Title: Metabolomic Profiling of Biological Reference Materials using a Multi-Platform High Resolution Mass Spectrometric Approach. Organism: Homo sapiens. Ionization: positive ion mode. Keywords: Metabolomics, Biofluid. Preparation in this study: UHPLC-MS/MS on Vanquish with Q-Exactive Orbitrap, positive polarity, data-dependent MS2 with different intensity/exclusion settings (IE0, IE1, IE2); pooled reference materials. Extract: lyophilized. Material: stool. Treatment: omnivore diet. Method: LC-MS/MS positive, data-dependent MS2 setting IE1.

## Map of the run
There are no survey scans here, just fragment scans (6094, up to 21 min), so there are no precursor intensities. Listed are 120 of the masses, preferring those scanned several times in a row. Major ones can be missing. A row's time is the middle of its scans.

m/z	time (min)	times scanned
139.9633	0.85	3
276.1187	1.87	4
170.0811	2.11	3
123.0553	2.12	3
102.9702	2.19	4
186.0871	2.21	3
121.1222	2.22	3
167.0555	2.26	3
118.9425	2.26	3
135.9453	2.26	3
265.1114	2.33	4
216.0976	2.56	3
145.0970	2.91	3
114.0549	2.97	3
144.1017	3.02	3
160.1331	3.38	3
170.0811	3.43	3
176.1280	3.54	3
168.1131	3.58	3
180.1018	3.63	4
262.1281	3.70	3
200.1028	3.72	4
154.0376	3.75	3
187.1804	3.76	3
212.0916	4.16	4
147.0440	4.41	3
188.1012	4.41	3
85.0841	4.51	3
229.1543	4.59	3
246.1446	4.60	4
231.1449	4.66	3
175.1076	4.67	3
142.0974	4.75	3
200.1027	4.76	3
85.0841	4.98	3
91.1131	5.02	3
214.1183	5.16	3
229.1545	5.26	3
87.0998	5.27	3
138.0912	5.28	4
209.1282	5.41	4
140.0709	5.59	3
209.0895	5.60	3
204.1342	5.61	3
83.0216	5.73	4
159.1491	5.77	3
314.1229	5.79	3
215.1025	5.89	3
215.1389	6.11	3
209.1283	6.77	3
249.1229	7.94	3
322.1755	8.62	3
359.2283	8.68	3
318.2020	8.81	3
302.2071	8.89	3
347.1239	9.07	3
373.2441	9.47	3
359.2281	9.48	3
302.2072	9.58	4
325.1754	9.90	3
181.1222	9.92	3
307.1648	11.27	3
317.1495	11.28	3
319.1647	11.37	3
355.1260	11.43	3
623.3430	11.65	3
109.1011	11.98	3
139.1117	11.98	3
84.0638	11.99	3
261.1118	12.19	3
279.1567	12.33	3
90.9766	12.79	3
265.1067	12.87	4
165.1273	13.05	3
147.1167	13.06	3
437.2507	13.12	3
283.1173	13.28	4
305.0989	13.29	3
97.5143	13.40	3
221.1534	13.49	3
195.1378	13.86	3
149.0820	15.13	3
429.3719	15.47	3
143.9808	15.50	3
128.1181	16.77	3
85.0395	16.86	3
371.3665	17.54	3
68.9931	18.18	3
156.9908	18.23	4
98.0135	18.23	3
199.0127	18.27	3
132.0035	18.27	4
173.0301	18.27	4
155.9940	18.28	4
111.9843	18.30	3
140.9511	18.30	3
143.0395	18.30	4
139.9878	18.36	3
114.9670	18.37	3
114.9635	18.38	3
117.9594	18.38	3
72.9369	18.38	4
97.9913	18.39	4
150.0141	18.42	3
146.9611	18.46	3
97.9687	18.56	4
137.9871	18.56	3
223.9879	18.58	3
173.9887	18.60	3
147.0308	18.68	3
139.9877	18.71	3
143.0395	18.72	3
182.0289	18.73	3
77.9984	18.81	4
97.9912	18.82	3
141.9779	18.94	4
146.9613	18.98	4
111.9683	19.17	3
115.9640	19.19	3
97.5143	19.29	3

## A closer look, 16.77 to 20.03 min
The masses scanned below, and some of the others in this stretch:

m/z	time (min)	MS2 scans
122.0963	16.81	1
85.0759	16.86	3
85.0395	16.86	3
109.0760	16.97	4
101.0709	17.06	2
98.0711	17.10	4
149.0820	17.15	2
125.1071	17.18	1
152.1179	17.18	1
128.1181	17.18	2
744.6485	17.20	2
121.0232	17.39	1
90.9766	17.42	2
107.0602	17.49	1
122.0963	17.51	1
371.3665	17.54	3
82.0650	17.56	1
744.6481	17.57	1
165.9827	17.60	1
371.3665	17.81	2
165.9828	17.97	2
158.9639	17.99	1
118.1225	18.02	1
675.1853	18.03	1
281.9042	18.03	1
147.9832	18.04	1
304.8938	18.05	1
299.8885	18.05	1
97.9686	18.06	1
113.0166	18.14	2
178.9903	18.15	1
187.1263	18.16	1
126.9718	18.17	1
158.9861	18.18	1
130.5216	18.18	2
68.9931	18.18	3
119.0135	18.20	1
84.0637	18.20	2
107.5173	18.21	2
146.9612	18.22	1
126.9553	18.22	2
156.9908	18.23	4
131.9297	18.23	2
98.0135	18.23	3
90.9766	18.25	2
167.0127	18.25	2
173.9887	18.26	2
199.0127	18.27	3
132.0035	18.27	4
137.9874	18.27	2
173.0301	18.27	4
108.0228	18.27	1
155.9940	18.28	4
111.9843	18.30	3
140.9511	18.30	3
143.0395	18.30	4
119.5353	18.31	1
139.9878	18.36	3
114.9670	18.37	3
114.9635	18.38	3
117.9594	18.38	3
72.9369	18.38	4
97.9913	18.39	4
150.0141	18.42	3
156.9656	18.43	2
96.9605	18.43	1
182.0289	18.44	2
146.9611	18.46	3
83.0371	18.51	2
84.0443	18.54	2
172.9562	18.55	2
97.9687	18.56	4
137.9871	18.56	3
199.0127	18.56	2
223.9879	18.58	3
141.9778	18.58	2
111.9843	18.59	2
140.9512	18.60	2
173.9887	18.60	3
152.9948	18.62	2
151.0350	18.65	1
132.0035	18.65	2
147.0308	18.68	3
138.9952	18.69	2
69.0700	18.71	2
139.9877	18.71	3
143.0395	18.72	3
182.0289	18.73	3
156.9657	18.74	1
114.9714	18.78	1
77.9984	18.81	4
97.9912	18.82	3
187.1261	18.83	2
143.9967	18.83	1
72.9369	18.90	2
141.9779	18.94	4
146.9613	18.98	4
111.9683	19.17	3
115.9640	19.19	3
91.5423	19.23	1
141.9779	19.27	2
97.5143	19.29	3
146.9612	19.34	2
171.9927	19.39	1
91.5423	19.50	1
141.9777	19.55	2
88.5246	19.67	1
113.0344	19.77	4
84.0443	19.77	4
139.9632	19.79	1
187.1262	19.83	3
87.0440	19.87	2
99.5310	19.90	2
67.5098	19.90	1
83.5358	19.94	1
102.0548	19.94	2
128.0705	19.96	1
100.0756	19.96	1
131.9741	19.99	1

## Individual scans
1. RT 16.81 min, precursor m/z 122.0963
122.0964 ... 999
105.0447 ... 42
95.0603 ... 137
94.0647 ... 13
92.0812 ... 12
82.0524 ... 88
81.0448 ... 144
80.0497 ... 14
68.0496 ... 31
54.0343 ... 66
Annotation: Likely formula C8H11N ([M+H]+, ion C8H12N+).

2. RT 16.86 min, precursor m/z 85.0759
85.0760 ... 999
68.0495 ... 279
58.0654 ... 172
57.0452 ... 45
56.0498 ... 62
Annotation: Likely formula C4H8N2 ([M+H]+, ion C4H9N2+). Estimated probability 0.71.
Peak assignments:
  56.0498: C3H6N+ loss of CH3N
  57.0452: C2H5N2+ loss of C2H4
  58.0654: C3H8N+ loss of HCN
  68.0495: C4H6N+ loss of NH3
  85.0760: C4H9N2+ (precursor)
Chance of each structure for C4H8N2 [M+H]+:
  4-aminobutanenitrile, N#CCCCN: 11%
  2-methylpropane-1,3-diimine, CC(C=N)C=N: 4%
  other: 85%

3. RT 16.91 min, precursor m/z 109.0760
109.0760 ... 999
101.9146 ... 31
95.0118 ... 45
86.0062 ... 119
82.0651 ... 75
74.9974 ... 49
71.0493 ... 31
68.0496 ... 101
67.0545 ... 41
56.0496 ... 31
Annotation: Composition C6H9N2+; not identified further.

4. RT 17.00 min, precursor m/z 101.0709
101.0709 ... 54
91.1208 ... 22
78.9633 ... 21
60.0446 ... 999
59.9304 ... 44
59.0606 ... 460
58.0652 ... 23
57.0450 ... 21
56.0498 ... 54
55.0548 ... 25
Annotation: Ion formula probably C4H9N2O+. Estimated probability 0.88.
Peak assignments:
  56.0498: C3H6N+ loss of CH3NO
  59.0606: C2H7N2+ loss of C2H2O
  60.0446: C2H6NO+ loss of C2H3N
  101.0709: C4H9N2O+ (precursor)

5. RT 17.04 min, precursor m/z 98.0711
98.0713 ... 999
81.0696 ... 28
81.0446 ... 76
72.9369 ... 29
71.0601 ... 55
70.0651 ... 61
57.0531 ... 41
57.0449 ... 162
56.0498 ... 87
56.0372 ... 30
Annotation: Composition C4H8N3+; not identified further. Estimated probability 1.00.
Peak assignments:
  56.0498: C3H6N+ loss of CH2N2
  57.0449: C2H5N2+ loss of C2H3N
  71.0601: C3H7N2+ loss of HCN
  81.0446: C4H5N2+ loss of NH3
  98.0713: C4H8N3+ (precursor)

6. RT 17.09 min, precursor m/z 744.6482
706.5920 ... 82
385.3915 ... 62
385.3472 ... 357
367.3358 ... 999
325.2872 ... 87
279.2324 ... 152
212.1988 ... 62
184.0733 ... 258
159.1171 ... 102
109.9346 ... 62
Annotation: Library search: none. Candidate ion formulas, none certain: C47H86NO5+, score 0.54. If right, neutral C47H82O5, [M+NH4]+. If C47H86NO5+: fragment formulas: 385.3472 C27H45O+, 367.3358 C27H43+, 279.2324 C18H31O2+, 159.1171 C12H15+.

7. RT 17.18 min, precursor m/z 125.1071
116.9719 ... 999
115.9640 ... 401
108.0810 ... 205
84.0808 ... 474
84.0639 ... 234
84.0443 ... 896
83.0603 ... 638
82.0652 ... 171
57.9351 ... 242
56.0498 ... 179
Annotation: Ion formula probably C7H13N2+.

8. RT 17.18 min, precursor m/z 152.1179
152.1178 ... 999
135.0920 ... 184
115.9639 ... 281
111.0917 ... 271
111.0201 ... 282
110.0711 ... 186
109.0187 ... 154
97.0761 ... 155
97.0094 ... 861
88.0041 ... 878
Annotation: Ion formula probably C8H14N3+. The call may need more than this one scan. Some main peaks are unassigned, so the spectrum may be mixed.

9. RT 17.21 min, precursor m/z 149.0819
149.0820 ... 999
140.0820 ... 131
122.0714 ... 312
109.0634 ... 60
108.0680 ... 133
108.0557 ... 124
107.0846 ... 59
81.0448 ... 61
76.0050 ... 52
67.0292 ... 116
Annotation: Composition C7H9N4+; not identified further. Estimated probability 1.00.
Peak assignments:
  67.0292: C3H3N2+ loss of C4H6N2
  76.0050: C4N2+•
  81.0448: C4H5N2+ loss of C3H4N2
  108.0557: C5H6N3+ loss of C2H3N
  108.0680: C6H8N2+•
  109.0634: C5H7N3+•
  122.0714: C6H8N3+ loss of HCN
  149.0820: C7H9N4+ (precursor)

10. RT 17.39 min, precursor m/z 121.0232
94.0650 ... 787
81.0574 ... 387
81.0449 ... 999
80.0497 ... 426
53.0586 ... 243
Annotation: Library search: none. No confident formula.

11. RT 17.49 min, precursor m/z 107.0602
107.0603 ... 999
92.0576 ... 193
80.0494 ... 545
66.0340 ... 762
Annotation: Composition C6H7N2+; not identified further. Estimated probability 0.99.
Peak assignments:
  66.0340: C4H4N+ loss of C2H3N
  80.0494: C5H6N+ loss of HCN
  107.0603: C6H7N2+ (precursor)

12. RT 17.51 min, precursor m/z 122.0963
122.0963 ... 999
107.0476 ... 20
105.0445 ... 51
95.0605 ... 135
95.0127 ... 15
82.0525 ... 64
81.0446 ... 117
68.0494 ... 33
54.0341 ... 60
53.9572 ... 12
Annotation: Likely formula C8H11N ([M+H]+, ion C8H12N+).

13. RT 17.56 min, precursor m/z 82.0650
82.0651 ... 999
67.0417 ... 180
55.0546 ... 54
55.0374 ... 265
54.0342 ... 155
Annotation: Likely formula C5H7N ([M+H]+, ion C5H8N+). Estimated probability 0.91.
Peak assignments:
  54.0342: C3H4N+ loss of C2H4
  55.0546: C4H7+ loss of HCN
  82.0651: C5H8N+ (precursor)

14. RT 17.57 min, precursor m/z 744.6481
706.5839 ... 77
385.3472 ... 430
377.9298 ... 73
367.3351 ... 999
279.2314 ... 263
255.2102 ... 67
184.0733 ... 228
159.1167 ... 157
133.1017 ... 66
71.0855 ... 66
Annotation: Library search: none. Candidate ion formulas, none certain: C47H86NO5+, score 0.56. If right, neutral C47H82O5, [M+NH4]+. If C47H86NO5+: assigned product ions: 385.3472 C27H45O+, 367.3351 C27H43+, 279.2314 C18H31O2+, 255.2102 C19H27+, 159.1167 C12H15+, 133.1017 C10H13+, 71.0855 C5H11+.

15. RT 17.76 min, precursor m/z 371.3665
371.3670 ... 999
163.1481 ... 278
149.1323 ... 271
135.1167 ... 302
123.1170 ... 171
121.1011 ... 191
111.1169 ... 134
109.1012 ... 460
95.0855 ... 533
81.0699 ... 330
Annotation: Composition C27H47+; not identified further. Estimated probability 1.00. Class: Steroids and steroid derivatives.
Peak assignments:
  81.0699: C6H9+
  95.0855: C7H11+
  109.1012: C8H13+
  111.1169: C8H15+
  121.1011: C9H13+
  123.1170: C9H15+
  135.1167: C10H15+
  149.1323: C11H17+
  163.1481: C12H19+
  371.3670: C27H47+ (precursor)

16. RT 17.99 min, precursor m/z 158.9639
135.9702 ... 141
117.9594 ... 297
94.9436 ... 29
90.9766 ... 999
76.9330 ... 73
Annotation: Reads as salt cluster ion. Estimated probability 0.80.

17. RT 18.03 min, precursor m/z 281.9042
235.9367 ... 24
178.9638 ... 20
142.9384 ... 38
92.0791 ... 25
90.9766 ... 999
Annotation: Reads as inorganic or metal-containing ion. Estimated probability 0.65.

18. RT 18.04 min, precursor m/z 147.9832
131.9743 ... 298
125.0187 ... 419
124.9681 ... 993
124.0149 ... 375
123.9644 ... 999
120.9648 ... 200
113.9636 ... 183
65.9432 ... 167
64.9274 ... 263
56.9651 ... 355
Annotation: Reads as inorganic or metal-containing ion. Estimated probability 0.80.

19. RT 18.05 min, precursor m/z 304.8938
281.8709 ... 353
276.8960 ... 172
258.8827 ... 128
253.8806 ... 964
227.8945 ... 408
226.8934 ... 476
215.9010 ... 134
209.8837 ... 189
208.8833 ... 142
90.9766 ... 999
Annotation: Reads as inorganic or metal-containing ion. Estimated probability 0.80.

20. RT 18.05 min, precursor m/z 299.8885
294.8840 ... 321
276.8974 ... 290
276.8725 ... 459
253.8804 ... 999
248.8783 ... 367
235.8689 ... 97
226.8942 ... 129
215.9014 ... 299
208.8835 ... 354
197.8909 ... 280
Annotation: Reads as inorganic or metal-containing ion. Estimated probability 0.80.

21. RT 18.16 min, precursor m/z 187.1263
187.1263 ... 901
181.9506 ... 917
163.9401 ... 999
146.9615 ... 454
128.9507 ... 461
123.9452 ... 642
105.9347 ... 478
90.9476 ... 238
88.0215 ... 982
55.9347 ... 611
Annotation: Ion formula probably C9H19N2S+. The call may need more than this one scan. Some main peaks are unassigned, so the spectrum may be mixed.

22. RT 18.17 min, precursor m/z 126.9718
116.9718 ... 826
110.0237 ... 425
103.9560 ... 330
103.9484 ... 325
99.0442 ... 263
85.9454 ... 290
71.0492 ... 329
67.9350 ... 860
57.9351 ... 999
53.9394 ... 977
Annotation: Reads as inorganic or metal-containing ion. Estimated probability 0.80.

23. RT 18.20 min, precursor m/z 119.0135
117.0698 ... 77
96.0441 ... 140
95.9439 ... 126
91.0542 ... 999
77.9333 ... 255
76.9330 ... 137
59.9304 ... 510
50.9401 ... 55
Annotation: Reads as inorganic or metal-containing ion. Estimated probability 0.80.

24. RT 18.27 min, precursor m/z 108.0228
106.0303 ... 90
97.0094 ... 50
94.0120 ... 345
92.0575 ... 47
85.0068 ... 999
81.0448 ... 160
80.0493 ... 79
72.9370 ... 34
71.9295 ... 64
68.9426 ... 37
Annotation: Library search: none. No confident formula.

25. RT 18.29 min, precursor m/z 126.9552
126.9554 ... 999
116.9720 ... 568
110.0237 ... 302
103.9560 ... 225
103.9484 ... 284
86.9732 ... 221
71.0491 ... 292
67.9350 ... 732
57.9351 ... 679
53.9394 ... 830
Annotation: Reads as inorganic or metal-containing ion. Estimated probability 0.80.

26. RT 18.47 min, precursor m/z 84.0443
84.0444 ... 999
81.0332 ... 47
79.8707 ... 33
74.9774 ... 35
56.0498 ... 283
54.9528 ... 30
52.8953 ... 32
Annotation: Likely formula C4H5NO ([M+H]+, ion C4H6NO+). Estimated probability 0.92.
Peak assignments:
  56.0498: C3H6N+ loss of CO
  84.0444: C4H6NO+ (precursor)

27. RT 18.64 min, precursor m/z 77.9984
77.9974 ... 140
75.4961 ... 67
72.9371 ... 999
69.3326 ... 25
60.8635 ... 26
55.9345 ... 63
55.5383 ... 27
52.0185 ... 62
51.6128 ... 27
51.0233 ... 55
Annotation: Reads as inorganic or metal-containing ion. Estimated probability 0.80.

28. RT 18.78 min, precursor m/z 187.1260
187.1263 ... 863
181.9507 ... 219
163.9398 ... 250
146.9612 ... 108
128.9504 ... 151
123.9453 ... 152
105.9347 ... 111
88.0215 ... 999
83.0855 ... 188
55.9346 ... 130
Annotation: Composition C9H19N2S+; not identified further. This scan alone may not settle the call.

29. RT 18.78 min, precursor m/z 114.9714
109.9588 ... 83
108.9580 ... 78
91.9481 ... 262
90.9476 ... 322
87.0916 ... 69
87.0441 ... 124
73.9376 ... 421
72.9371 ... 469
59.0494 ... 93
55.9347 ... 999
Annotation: Reads as inorganic or metal-containing ion. Estimated probability 0.80.

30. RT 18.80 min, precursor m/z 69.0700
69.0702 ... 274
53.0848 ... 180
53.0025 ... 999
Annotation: Ion formula probably C5H9+. Another ion of the same compound would help confirm this.

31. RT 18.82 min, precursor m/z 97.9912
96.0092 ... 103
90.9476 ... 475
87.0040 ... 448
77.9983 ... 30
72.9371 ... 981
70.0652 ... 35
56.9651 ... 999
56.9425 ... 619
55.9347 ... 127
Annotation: Reads as inorganic or metal-containing ion. Estimated probability 0.80.

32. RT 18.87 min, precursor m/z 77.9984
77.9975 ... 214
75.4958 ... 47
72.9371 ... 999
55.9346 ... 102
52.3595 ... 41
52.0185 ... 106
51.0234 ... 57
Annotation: Reads as inorganic or metal-containing ion. Estimated probability 0.80.

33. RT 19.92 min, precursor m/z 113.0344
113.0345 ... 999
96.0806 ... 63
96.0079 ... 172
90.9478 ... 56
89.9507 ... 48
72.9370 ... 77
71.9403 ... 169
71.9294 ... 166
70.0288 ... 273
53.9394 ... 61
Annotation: Likely formula C4H4N2O2 ([M+H]+, ion C4H5N2O2+).

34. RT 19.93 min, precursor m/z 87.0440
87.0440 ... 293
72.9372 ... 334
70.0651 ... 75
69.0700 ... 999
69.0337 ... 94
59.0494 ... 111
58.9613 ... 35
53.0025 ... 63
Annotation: Composition C4H7O2+; not identified further. Possibly formed in the source.

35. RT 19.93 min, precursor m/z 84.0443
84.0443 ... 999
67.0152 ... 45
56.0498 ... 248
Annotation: Likely formula C4H5NO ([M+H]+, ion C4H6NO+). This scan alone may not settle the call. Estimated probability 0.77.
Peak assignments:
  56.0498: C3H6N+ loss of CO
  84.0443: C4H6NO+ (precursor)
Chance of each structure for C4H5NO [M+H]+:
  3-methylideneazetidin-2-one, C=C1CNC1=O: 7%
  2,3-dihydroazete-4-carbaldehyde, O=CC1=NCC1: 3%
  other: 90%

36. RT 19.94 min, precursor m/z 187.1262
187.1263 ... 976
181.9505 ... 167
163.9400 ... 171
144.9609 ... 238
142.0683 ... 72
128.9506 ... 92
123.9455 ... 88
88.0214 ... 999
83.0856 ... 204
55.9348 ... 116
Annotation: Ion formula probably C9H19N2S+. The call may need more than this one scan. Estimated probability 0.80.
Peak assignments:
  83.0856: C6H11+
  88.0214: C3H6NS+ loss of C6H13N
  142.0683: C7H12NS+ loss of C2H7N
  187.1263: C9H19N2S+ (precursor)
Chance of each structure for C9H18N2S [M+H]+:
  3-cyclohexyl-1,1-dimethylthiourea, CN(C)C(=S)NC1CCCCC1: 41%
  other: 59%

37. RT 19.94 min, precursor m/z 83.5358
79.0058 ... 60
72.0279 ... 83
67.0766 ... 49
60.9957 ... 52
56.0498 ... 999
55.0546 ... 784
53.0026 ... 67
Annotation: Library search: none. No confident formula.

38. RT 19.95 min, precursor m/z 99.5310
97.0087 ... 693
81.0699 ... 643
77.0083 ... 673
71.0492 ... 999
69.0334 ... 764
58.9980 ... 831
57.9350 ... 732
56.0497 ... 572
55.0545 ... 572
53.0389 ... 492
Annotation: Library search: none. No confident formula.

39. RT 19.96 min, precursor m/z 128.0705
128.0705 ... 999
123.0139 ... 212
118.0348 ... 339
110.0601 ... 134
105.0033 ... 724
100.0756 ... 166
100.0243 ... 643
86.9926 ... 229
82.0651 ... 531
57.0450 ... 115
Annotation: Ion formula probably C6H10NO2+.

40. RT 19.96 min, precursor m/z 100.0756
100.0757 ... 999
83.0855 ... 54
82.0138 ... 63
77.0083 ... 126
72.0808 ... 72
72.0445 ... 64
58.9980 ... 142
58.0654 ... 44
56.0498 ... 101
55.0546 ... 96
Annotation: Composition C5H10NO+; not identified further.

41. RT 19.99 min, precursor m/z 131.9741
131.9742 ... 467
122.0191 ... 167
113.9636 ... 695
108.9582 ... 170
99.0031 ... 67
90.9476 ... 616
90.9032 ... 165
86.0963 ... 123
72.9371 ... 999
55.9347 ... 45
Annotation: Reads as inorganic or metal-containing ion. Estimated probability 0.80.

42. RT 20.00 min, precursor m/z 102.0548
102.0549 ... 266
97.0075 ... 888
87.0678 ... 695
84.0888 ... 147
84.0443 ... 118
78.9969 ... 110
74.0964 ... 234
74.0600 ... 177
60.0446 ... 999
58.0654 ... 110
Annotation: Composition C4H8NO2+; not identified further.

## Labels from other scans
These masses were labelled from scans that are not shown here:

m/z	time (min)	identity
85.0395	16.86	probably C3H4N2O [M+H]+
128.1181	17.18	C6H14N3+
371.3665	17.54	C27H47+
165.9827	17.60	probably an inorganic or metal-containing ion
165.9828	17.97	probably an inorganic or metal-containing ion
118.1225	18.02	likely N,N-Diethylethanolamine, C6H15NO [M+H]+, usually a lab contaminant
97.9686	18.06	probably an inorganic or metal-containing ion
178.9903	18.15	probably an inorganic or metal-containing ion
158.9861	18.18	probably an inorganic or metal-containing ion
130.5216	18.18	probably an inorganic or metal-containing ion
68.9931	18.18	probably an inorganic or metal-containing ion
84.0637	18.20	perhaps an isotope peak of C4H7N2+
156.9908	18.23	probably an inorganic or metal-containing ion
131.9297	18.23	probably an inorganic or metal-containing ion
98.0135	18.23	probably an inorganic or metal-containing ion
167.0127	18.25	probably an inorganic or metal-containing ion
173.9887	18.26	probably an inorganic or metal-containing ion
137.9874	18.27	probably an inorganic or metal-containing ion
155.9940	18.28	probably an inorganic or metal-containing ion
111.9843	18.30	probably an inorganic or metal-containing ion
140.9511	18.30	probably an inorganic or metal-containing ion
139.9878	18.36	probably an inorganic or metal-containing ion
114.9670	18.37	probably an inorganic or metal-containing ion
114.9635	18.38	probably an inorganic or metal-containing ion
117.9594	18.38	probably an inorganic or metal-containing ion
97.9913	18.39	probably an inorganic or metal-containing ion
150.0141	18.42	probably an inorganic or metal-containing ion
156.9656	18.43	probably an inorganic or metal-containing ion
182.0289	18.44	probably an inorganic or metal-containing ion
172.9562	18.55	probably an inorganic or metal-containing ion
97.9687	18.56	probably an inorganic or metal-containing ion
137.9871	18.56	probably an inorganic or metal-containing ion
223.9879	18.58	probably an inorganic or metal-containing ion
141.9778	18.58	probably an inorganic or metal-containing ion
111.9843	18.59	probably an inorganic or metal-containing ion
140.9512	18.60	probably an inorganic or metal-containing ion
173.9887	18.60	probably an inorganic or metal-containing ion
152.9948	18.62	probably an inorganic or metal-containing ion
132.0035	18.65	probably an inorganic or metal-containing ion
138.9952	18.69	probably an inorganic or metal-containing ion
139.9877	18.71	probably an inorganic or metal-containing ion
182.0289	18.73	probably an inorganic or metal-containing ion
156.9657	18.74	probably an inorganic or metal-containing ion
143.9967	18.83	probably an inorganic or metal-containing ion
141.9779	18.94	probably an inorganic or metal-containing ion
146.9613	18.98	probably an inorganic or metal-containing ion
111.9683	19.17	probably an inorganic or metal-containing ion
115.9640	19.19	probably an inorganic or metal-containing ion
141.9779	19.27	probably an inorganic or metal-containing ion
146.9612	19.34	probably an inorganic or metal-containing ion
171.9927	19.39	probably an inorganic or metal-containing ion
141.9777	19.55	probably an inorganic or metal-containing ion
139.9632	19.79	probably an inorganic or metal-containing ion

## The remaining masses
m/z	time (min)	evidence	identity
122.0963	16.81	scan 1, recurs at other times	probably C8H11N [M+H]+ (perhaps background, or a peak's tail)
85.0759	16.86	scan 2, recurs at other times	probably C4H8N2 [M+H]+ (perhaps background, or a peak's tail)
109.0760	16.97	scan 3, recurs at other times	probably C6H9N2+ (perhaps background, or a peak's tail)
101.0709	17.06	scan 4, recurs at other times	tentatively C4H9N2O+ (perhaps background, or a peak's tail)
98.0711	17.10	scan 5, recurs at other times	C4H8N3+ (perhaps background, or a peak's tail)
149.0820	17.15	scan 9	C7H9N4+
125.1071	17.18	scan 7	tentatively C7H13N2+
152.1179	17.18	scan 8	tentatively C8H14N3+ (the spectrum may be mixed)
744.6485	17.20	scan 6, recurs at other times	unassigned (perhaps background, or a peak's tail)
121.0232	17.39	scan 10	unassigned
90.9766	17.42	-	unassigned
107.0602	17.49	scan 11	C6H7N2+
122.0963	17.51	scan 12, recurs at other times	probably C8H11N [M+H]+ (perhaps background, or a peak's tail)
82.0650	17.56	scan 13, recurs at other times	probably C5H7N [M+H]+ (perhaps background, or a peak's tail)
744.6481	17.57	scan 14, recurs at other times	unassigned (perhaps background, or a peak's tail)
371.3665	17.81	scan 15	C27H47+
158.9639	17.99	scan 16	probably a salt cluster ion
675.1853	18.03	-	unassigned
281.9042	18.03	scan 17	probably an inorganic or metal-containing ion
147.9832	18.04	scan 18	probably an inorganic or metal-containing ion
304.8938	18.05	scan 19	probably an inorganic or metal-containing ion
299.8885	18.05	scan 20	probably an inorganic or metal-containing ion
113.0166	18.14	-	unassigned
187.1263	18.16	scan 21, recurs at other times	tentatively C9H19N2S+ (the spectrum may be mixed) (perhaps background, or a peak's tail)
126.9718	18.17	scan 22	probably an inorganic or metal-containing ion
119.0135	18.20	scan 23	probably an inorganic or metal-containing ion
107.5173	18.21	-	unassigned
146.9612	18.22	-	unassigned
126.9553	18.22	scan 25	probably an inorganic or metal-containing ion
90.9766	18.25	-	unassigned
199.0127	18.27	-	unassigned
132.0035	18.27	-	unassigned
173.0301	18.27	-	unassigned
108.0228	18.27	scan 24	unassigned
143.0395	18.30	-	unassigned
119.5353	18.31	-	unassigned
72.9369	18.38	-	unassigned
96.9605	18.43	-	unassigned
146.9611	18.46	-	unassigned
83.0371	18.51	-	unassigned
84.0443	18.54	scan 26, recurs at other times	probably C4H5NO [M+H]+ (perhaps background, or a peak's tail)
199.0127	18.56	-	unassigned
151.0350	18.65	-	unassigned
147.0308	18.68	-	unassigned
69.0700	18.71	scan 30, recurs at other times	tentatively C5H9+ (perhaps background, or a peak's tail)
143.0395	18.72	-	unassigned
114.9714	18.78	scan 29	probably an inorganic or metal-containing ion
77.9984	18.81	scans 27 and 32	probably an inorganic or metal-containing ion
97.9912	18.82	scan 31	probably an inorganic or metal-containing ion
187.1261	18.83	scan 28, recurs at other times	probably C9H19N2S+ (perhaps background, or a peak's tail)
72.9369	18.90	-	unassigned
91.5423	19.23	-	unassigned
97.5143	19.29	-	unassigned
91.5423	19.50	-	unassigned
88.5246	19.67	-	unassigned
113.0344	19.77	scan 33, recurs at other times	probably C4H4N2O2 [M+H]+ (perhaps background, or a peak's tail)
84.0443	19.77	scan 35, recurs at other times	probably C4H5NO [M+H]+ (perhaps background, or a peak's tail)
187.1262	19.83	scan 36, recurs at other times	tentatively C9H19N2S+ (perhaps background, or a peak's tail)
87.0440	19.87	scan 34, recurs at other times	probably C4H7O2+ (perhaps background, or a peak's tail)
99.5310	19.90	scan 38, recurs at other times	unassigned (perhaps background, or a peak's tail)
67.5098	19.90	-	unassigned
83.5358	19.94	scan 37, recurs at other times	unassigned (perhaps background, or a peak's tail)
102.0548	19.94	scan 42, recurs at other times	probably C4H8NO2+ (perhaps background, or a peak's tail)
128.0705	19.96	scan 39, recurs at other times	tentatively C6H10NO2+ (perhaps background, or a peak's tail)
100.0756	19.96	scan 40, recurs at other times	probably C5H10NO+ (perhaps background, or a peak's tail)
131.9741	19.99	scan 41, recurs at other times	probably an inorganic or metal-containing ion (perhaps background, or a peak's tail)